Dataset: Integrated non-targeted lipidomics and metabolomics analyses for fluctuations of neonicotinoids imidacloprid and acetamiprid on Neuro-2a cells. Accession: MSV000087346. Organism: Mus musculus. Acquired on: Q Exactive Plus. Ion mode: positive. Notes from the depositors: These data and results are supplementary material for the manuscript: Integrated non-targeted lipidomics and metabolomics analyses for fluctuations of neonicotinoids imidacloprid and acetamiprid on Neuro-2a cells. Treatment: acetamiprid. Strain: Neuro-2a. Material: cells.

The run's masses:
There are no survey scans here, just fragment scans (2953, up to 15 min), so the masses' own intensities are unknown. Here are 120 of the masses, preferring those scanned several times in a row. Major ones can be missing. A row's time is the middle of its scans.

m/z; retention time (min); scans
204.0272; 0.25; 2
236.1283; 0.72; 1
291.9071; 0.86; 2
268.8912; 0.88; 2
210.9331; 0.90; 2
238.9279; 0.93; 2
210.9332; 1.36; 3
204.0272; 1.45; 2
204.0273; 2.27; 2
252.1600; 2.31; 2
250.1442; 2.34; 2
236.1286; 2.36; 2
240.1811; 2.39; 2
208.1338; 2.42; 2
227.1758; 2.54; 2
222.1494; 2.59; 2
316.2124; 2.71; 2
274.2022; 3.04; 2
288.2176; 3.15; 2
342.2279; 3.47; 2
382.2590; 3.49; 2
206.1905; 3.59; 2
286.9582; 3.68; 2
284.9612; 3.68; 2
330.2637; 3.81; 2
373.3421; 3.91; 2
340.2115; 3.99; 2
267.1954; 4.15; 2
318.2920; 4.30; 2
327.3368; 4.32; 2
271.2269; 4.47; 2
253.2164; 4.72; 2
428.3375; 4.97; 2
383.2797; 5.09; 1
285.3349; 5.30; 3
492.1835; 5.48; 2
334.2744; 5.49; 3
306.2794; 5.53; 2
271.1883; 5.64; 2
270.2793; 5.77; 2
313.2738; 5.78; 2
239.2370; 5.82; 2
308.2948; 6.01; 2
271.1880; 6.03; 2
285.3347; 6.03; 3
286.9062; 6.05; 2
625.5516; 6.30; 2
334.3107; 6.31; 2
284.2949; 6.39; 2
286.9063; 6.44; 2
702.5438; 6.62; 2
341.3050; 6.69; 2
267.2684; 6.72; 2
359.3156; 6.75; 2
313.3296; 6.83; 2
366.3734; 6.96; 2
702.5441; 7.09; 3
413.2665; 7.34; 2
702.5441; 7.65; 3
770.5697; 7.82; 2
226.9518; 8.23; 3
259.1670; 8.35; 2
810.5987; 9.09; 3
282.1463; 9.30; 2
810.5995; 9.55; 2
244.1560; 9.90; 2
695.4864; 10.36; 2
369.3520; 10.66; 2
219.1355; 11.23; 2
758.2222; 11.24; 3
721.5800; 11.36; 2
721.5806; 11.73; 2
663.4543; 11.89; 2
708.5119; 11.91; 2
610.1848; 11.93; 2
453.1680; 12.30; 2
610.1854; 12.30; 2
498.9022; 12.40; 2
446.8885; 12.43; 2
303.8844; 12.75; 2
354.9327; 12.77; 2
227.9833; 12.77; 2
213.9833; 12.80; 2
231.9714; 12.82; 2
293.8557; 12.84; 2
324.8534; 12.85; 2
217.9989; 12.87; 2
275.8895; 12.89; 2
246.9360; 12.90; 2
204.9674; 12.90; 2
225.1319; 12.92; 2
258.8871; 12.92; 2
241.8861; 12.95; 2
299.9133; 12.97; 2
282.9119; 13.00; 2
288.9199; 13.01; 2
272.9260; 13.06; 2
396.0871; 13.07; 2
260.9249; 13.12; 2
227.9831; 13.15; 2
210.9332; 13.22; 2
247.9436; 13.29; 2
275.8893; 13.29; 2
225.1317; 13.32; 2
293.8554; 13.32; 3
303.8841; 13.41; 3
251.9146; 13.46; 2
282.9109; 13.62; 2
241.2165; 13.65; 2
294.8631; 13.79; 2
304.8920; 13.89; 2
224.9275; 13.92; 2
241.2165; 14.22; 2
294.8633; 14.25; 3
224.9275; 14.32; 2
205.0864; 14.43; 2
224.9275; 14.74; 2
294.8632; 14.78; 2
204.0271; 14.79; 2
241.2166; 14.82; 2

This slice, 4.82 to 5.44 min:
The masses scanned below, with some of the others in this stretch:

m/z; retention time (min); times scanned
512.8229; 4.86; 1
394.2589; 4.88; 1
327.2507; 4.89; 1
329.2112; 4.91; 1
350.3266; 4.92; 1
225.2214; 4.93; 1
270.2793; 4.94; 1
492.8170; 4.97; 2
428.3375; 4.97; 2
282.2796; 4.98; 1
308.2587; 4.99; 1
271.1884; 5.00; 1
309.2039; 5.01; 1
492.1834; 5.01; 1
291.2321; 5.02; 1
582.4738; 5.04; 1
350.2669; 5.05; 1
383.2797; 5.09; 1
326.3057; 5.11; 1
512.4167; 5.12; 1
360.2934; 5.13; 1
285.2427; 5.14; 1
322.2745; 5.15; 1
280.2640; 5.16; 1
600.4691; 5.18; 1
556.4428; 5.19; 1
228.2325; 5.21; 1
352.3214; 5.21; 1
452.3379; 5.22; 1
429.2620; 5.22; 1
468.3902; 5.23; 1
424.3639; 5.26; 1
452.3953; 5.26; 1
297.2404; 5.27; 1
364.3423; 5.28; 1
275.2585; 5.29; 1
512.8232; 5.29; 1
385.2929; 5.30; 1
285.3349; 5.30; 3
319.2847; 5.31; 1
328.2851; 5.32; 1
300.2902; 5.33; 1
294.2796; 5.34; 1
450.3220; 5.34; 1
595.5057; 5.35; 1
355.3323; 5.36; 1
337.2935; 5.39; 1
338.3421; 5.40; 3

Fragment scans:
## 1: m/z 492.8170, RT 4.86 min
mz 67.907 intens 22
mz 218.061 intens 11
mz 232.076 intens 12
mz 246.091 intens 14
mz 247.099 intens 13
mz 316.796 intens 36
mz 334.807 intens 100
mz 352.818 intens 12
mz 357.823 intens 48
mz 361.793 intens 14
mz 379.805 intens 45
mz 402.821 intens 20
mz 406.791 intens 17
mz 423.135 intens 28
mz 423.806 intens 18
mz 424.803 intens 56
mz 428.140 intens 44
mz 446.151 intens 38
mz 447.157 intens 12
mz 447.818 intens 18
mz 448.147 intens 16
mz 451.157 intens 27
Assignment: Likely inorganic or metal-containing ion.

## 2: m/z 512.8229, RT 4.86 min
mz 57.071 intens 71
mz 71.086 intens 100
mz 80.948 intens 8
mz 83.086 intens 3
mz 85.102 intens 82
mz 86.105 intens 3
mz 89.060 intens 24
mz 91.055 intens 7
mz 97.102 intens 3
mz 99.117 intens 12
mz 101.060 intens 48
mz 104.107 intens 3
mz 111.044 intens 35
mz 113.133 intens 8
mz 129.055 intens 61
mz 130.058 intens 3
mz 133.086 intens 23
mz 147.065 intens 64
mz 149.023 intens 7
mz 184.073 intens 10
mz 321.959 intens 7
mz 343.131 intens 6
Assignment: Low-mass fragments fit 113.133 C8H17+, 101.060 C5H9O2+, 99.117 C7H15+, 91.055 C7H7+, 89.060 C4H9O2+, 85.102 C6H13+, 71.086 C5H11+, 57.071 C4H9+. Often a marker: 89.060 (polyethylene glycol unit); isomers are possible. Formula: undetermined. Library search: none.

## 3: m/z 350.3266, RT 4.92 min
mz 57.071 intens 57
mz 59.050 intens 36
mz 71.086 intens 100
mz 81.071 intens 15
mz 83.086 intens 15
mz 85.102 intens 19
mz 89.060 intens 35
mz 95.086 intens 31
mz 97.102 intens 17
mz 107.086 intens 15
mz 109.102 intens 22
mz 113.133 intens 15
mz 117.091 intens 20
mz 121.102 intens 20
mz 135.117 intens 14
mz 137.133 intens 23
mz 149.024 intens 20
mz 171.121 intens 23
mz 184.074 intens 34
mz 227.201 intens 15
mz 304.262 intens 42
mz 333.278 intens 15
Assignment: Low-mass fragments fit 137.133 C10H17+, 135.117 C10H15+, 121.102 C9H13+, 113.133 C8H17+, 109.102 C8H13+, 107.086 C8H11+, 97.102 C7H13+, 95.086 C7H11+, 89.060 C4H9O2+, 85.102 C6H13+, 83.086 C6H11+, 81.071 C6H9+, 71.086 C5H11+, 59.050 C3H7O+, 57.071 C4H9+. Often a marker: 89.060 (polyethylene glycol unit); isomers are possible. Formula: undetermined. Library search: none.

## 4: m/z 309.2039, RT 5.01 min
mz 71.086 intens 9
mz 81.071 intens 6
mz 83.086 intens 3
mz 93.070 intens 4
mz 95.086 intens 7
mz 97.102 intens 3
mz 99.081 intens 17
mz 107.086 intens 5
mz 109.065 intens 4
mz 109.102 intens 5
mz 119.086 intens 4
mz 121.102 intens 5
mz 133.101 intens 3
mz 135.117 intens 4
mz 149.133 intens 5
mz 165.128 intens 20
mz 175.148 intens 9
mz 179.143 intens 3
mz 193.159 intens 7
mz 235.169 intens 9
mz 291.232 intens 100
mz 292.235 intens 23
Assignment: Ion formula probably C16H30NaO4+. This ion alone may not settle the call. Much of the strong signal is not assigned to this ion.

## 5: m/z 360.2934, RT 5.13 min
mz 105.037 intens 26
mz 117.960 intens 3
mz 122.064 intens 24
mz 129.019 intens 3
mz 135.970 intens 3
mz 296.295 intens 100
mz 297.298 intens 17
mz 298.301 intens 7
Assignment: C20H42NO2S+; most likely C20H41NO2S as [M+H]+. No structure assigned.
Peak formulas, by exact mass: 296.295: C19H38NO+ loss of CH4OS; 122.064: C4H12NOS+; 105.037: C4H9OS+

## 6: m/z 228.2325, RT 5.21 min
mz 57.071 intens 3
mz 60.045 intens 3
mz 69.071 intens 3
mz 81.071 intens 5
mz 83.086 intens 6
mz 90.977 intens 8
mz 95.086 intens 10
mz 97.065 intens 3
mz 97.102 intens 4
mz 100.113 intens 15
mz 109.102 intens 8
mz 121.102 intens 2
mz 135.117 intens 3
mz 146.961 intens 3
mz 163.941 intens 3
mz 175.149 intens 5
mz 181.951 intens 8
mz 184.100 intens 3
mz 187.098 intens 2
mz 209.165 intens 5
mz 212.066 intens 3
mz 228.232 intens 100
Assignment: Ion formula C14H30NO+; adduct and structure open. A better scan would help confirm this.
Peak formulas, by exact mass: 228.232: C14H30NO+ (precursor); 121.102: C9H13+; 109.102: C8H13+; 100.113: C6H14N+; 97.102: C7H13+; 97.065: C6H9O+; 95.086: C7H11+; 83.086: C6H11+; 81.071: C6H9+; 69.071: C5H9+; 60.045: C2H6NO+; 57.071: C4H9+
Ranked candidates for C14H29NO [M+H]+: Tetradecanamide, CCCCCCCCCCCCCC(N)=O, p=0.21; other, p=0.79

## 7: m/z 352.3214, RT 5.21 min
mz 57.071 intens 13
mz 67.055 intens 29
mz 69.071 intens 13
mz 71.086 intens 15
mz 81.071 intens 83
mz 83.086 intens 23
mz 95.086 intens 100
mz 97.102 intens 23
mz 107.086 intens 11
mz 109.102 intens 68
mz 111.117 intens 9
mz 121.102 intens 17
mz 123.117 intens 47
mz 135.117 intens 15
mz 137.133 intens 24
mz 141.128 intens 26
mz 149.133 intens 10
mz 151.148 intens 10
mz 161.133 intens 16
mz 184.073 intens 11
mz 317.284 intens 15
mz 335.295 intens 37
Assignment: Tentatively the lipid FA 22:3 (C22H38O2, [M+NH4]+).
Peak formulas, by exact mass: 335.295: C22H39O2+ loss of NH3; 317.284: C22H37O+ loss of H2O + NH3; 161.133: C12H17+; 151.148: C11H19+; 149.133: C11H17+; 141.128: C9H17O+; 137.133: C10H17+; 135.117: C10H15+; 123.117: C9H15+; 121.102: C9H13+; 111.117: C8H15+; 109.102: C8H13+; 107.086: C8H11+; 97.102: C7H13+; 95.086: C7H11+; 83.086: C6H11+; 81.071: C6H9+; 71.086: C5H11+; 69.071: C5H9+; 67.055: C5H7+; 57.071: C4H9+

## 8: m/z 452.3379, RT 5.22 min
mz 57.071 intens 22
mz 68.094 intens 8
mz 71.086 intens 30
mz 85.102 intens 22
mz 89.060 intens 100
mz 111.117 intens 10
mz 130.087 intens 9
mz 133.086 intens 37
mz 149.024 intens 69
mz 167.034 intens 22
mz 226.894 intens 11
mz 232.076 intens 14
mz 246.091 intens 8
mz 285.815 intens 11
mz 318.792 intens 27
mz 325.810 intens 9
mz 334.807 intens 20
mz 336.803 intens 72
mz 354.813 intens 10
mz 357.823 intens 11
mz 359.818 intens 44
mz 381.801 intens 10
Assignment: Low-mass fragments fit 111.117 C8H15+, 89.060 C4H9O2+, 85.102 C6H13+, 71.086 C5H11+, 57.071 C4H9+. Often a marker: 89.060 (polyethylene glycol unit); isomers are possible. Formula: undetermined. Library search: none.

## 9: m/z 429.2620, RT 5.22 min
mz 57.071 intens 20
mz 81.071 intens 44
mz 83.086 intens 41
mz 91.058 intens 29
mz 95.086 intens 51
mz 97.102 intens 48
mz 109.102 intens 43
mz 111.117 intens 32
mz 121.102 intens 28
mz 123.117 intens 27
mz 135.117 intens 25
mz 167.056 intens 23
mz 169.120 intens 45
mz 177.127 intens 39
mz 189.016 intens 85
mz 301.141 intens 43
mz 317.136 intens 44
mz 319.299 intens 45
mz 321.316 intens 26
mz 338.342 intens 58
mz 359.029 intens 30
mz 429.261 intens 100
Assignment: Ion formula probably C24H38NaO5+. A better scan would help confirm this.
Peak formulas, by exact mass: 429.261: C24H38NaO5+ (precursor); 317.136: C16H22NaO5+; 301.141: C16H22NaO4+; 189.016: C8H6NaO4+; 177.127: C12H17O+; 169.120: C8H18NaO2+; 135.117: C10H15+; 123.117: C9H15+; 121.102: C9H13+; 111.117: C8H15+; 109.102: C8H13+; 97.102: C7H13+; 95.086: C7H11+; 83.086: C6H11+; 81.071: C6H9+; 57.071: C4H9+

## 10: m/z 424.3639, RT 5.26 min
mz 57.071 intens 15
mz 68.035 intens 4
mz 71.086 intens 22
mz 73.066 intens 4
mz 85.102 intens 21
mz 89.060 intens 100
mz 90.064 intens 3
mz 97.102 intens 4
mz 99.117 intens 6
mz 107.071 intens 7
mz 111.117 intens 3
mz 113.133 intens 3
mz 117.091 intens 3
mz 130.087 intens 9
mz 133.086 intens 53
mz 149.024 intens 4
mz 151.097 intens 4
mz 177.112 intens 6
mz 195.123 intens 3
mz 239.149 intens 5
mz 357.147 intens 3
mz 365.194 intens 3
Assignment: [M+NH4]+ of C22H46O6; a weak lead is Laureth-5, CCCCCCCCCCCCOCCOCCOCCOCCOCCO or something close to it. Class: Organooxygen compounds.
Peak formulas, by exact mass: 239.149: C10H23O6+; 107.071: C4H11O3+; 99.117: C7H15+; 97.102: C7H13+; 85.102: C6H13+; 71.086: C5H11+; 57.071: C4H9+

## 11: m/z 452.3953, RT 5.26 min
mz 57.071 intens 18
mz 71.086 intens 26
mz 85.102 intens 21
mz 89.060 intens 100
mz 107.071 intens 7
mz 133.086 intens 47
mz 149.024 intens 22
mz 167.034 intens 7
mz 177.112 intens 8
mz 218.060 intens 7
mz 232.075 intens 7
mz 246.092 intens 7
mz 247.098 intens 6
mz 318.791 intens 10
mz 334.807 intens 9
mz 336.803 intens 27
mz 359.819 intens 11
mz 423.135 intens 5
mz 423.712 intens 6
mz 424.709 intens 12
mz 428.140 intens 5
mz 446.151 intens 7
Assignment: Ion formula probably C24H54NO6+.
Peak formulas, by exact mass: 107.071: C4H11O3+; 85.102: C6H13+; 71.086: C5H11+; 57.071: C4H9+
Ranked candidates for C24H50O6 [M+NH4]+: CCCCCCCCCCCCCCOCCOCCOCCOCCOCCO, p=0.39; CCCCCCCCCCOCCOCCOCCOCCOCCOCCCC, p=0.06; CCCCCCCCOCCOCCOCCOCCOCCOCCCCCC, p=0.03; CCCCCCCOCCOCCOCCOCCOCCOCCCCCCC, p=0.03; other, p=0.49

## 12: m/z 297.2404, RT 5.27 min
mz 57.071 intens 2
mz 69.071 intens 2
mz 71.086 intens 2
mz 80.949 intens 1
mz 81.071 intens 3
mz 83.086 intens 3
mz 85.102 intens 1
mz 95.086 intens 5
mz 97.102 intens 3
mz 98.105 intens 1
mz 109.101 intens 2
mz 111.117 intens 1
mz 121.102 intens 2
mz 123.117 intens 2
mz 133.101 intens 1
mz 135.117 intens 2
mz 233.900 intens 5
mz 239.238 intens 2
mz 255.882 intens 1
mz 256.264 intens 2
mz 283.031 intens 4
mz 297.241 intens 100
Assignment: C16H34NaO3+; most likely C16H34O3 as [M+Na]+. No structure assigned. This ion alone may not settle the call.
Peak formulas, by exact mass: 297.241: C16H34NaO3+ (precursor); 239.238: C16H31O+; 135.117: C10H15+; 123.117: C9H15+; 121.102: C9H13+; 111.117: C8H15+; 109.101: C8H13+; 97.102: C7H13+; 95.086: C7H11+; 85.102: C6H13+; 83.086: C6H11+; 81.071: C6H9+; 71.086: C5H11+; 69.071: C5H9+; 57.071: C4H9+

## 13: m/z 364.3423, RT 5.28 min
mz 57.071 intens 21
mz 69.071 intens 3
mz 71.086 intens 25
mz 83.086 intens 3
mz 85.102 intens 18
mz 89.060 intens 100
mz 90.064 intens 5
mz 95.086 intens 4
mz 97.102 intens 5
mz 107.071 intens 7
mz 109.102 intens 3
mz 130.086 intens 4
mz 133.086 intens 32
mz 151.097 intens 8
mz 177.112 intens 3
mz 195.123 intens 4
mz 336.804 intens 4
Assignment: [M+NH4]+ of C20H42O4; a weak lead is 2-[2-(2-tetradecoxyethoxy)ethoxy]ethanol, CCCCCCCCCCCCCCOCCOCCOCCO or something close to it. Class: Organooxygen compounds.
Peak formulas, by exact mass: 151.097: C6H15O4+; 107.071: C4H11O3+; 97.102: C7H13+; 95.086: C7H11+; 85.102: C6H13+; 71.086: C5H11+; 57.071: C4H9+

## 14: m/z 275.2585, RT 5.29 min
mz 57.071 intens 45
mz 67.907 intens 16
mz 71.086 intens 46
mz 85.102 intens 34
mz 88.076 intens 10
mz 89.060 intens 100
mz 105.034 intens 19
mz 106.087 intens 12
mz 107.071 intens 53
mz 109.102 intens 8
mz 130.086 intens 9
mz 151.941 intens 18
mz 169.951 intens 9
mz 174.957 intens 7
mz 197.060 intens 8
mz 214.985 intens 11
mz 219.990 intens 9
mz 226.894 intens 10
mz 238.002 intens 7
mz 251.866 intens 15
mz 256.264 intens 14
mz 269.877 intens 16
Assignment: Comes out with scan 12, and together they fit one molecule, C16H34O3, as [M+Na]+ there and [M+H]+ here. So this ion is probably C16H35O3+.
Peak formulas, by exact mass: 109.102: C8H13+; 107.071: C4H11O3+; 85.102: C6H13+; 71.086: C5H11+; 57.071: C4H9+
Ranked candidates for C16H34O3 [M+H]+: 2-(2-dodecoxyethoxy)ethanol, CCCCCCCCCCCCOCCOCCO, p=0.43; 2-[2-(9-methylundecoxy)ethoxy]ethanol, CCC(C)CCCCCCCCOCCOCCO, p=0.03; other, p=0.54

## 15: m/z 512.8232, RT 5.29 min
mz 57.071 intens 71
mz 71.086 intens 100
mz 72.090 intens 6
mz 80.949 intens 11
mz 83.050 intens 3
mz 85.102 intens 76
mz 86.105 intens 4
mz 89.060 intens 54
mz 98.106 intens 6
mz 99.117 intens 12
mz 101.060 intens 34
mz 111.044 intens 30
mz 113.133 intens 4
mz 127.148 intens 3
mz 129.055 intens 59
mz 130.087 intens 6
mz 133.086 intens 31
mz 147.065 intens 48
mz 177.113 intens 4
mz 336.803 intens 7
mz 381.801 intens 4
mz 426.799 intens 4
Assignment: Low-mass fragments fit 111.044 C6H7O2+, 101.060 C5H9O2+, 99.117 C7H15+, 89.060 C4H9O2+, 85.102 C6H13+, 71.086 C5H11+, 57.071 C4H9+. Often a marker: 89.060 (polyethylene glycol unit); isomers are possible. Formula: undetermined. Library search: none.

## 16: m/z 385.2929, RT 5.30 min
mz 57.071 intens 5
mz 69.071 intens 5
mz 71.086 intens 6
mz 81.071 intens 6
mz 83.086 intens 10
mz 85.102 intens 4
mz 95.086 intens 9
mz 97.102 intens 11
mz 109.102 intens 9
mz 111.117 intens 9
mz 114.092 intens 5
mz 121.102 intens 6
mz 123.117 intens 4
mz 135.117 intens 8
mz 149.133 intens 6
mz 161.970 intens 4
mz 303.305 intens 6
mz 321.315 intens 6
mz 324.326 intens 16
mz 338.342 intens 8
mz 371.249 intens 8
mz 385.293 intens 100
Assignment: Ion formula C20H42NaO5+; adduct and structure open. Class: Organooxygen compounds. This ion alone may not settle the call.
Peak formulas, by exact mass: 385.293: C20H42NaO5+ (precursor); 149.133: C11H17+; 135.117: C10H15+; 123.117: C9H15+; 121.102: C9H13+; 111.117: C8H15+; 109.102: C8H13+; 97.102: C7H13+; 95.086: C7H11+; 85.102: C6H13+; 83.086: C6H11+; 81.071: C6H9+; 71.086: C5H11+; 69.071: C5H9+; 57.071: C4H9+

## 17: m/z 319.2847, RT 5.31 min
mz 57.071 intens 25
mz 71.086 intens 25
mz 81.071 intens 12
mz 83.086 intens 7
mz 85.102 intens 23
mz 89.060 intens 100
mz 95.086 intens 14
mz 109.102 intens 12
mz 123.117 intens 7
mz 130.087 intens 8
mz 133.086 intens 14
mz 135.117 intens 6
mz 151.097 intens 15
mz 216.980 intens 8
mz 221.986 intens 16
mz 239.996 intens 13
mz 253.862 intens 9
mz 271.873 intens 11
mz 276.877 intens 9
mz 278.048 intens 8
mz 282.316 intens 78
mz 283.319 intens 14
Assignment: Likely Triethylene Glycol Monododecyl Ether, CCCCCCCCCCCCOCCOCCOCCO or a close isomer (C18H38O4, [M+H]+). Class: Organooxygen compounds.
Peak formulas, by exact mass: 151.097: C6H15O4+; 135.117: C10H15+; 123.117: C9H15+; 109.102: C8H13+; 95.086: C7H11+; 85.102: C6H13+; 83.086: C6H11+; 81.071: C6H9+; 71.086: C5H11+; 57.071: C4H9+

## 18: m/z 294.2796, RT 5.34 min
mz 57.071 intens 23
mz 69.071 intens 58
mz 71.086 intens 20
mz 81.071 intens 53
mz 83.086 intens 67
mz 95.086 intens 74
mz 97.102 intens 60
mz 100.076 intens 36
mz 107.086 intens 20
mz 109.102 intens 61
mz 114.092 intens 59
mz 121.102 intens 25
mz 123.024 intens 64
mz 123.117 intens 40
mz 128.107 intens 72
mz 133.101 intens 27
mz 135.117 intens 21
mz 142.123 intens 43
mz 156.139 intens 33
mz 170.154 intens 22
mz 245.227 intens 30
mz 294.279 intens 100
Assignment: Tentatively the lipid FA 18:2 amide of methylamine (C19H35NO, [M+H]+).
Peak formulas, by exact mass: 294.279: C19H36NO+ (precursor); 245.227: C18H29+; 170.154: C10H20NO+; 156.139: C9H18NO+; 142.123: C8H16NO+; 135.117: C10H15+; 133.101: C10H13+; 128.107: C7H14NO+; 123.117: C9H15+; 121.102: C9H13+; 114.092: C6H12NO+; 109.102: C8H13+; 107.086: C8H11+; 100.076: C5H10NO+; 97.102: C7H13+; 95.086: C7H11+; 83.086: C6H11+; 81.071: C6H9+; 71.086: C5H11+; 69.071: C5H9+; 57.071: C4H9+

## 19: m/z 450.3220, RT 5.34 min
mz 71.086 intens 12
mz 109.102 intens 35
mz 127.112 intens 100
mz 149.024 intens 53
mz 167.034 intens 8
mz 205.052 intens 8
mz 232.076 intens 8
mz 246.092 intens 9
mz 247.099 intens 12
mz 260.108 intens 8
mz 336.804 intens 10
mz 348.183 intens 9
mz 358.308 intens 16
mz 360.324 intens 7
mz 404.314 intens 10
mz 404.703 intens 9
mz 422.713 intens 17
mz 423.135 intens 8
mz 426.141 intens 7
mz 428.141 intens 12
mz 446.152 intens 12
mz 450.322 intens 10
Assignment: Ion formula probably C26H44NO5+.
Peak formulas, by exact mass: 450.322: C26H44NO5+ (precursor); 167.034: C8H7O4+; 149.024: C8H5O3+; 127.112: C8H15O+; 109.102: C8H13+; 71.086: C5H11+

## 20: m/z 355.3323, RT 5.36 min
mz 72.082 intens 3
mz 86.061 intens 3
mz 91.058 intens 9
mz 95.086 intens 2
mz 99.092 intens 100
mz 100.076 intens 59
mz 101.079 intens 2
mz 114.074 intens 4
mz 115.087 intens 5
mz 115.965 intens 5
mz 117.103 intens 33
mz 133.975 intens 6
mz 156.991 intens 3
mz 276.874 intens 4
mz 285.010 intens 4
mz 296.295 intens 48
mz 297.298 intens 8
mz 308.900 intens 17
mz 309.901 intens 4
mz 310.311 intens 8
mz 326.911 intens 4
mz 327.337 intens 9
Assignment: [M+H]+ of C21H42N2O2; a weak lead is N-[5-(ethylamino)-5-oxopentyl]tetradecanamide, CCCCCCCCCCCCCC(=O)NCCCCC(=O)NCC or something close to it.
Peak formulas, by exact mass: 327.337: C20H43N2O+ loss of CO; 310.311: C20H40NO+ loss of CH3NO; 296.295: C19H38NO+ loss of C2H5NO; 117.103: C5H13N2O+; 115.087: C5H11N2O+; 100.076: C5H10NO+; 99.092: C5H11N2+

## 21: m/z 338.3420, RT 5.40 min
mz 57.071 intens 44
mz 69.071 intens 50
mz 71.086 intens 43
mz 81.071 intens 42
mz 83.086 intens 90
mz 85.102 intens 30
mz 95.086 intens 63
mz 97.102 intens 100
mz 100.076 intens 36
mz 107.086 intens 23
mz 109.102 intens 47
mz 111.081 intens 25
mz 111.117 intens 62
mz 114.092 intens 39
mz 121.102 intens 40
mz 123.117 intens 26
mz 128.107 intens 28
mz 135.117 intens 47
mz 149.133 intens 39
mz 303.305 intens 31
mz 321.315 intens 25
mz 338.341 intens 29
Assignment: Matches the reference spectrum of FA 22:1 amide: C22H43NO, ion [M+H]+. The chain is known only by its carbons and double bonds. Belongs to fatty acid amide.
Peak formulas, by exact mass: 338.341: C22H44NO+ (precursor); 321.315: C22H41O+ loss of NH3; 303.305: C22H39+ loss of H2O + NH3; 149.133: C11H17+; 135.117: C10H15+; 128.107: C7H14NO+; 123.117: C9H15+; 121.102: C9H13+; 114.092: C6H12NO+; 111.117: C8H15+; 111.081: C7H11O+; 109.102: C8H13+; 107.086: C8H11+; 100.076: C5H10NO+; 97.102: C7H13+; 95.086: C7H11+; 85.102: C6H13+; 83.086: C6H11+; 81.071: C6H9+; 71.086: C5H11+; 69.071: C5H9+; 57.071: C4H9+

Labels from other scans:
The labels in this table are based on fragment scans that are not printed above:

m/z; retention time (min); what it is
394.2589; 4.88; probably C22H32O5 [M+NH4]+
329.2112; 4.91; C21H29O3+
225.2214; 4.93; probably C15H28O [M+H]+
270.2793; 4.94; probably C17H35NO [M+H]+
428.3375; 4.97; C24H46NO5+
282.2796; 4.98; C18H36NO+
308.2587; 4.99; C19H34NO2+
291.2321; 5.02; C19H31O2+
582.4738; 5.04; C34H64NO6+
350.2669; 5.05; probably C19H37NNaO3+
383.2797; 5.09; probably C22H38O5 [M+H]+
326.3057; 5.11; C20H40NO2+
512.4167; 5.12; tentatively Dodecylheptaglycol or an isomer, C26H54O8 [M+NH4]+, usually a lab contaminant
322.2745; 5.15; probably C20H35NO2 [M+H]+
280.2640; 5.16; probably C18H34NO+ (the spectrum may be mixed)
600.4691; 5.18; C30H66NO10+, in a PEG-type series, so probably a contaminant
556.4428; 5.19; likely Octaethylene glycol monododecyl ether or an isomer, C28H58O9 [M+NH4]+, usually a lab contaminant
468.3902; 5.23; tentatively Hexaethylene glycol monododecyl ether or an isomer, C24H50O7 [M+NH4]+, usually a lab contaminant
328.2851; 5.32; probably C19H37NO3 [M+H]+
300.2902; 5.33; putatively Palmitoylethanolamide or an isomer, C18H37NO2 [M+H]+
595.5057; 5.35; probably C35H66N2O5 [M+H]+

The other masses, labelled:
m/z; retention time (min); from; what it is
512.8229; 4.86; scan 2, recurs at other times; unknown (perhaps background, or a peak's tail)
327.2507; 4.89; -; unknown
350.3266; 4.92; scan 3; unknown
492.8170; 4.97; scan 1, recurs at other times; probably an inorganic or metal-containing ion (perhaps background, or a peak's tail)
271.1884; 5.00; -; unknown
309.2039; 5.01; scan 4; tentatively C16H30NaO4+ (the spectrum may be mixed)
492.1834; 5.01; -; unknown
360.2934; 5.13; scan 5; probably C20H41NO2S [M+H]+
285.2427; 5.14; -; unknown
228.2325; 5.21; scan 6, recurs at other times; probably C14H30NO+ (perhaps background, or a peak's tail)
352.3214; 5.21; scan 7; tentatively FA 22:3, C22H38O2 [M+NH4]+
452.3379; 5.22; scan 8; unknown
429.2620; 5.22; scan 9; tentatively C24H38NaO5+
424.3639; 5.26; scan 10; tentatively Laureth-5 or an isomer, C22H46O6 [M+NH4]+, usually a lab contaminant
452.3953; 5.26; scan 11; tentatively C24H54NO6+
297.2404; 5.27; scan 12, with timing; probably [M+Na]+ of the molecule that gives 275.2585 (C16H34O3)
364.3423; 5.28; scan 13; tentatively 2-[2-(2-tetradecoxyethoxy)ethoxy]ethanol or an isomer, C20H42O4 [M+NH4]+, usually a lab contaminant
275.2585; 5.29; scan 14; probably C16H34O3 [M+H]+
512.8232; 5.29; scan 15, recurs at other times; unknown (perhaps background, or a peak's tail)
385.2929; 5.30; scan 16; probably C20H42NaO5+
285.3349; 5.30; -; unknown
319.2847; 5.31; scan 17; likely Triethylene Glycol Monododecyl Ether or an isomer, C18H38O4 [M+H]+, usually a lab contaminant
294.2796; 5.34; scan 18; tentatively FA 18:2 amide of methylamine, C19H35NO [M+H]+
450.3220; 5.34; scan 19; tentatively C26H44NO5+
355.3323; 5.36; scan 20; tentatively N-[5-(ethylamino)-5-oxopentyl]tetradecanamide or an isomer, C21H42N2O2 [M+H]+
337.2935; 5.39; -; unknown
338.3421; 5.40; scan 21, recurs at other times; putatively FA 22:1 amide, C22H43NO [M+H]+, usually a lab contaminant (perhaps background, or a peak's tail)

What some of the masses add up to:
- At 5.29 min, 2 masses probably come from one molecule, C16H34O3: 275.2585 [M+H]+ and 297.2404 [M+Na]+.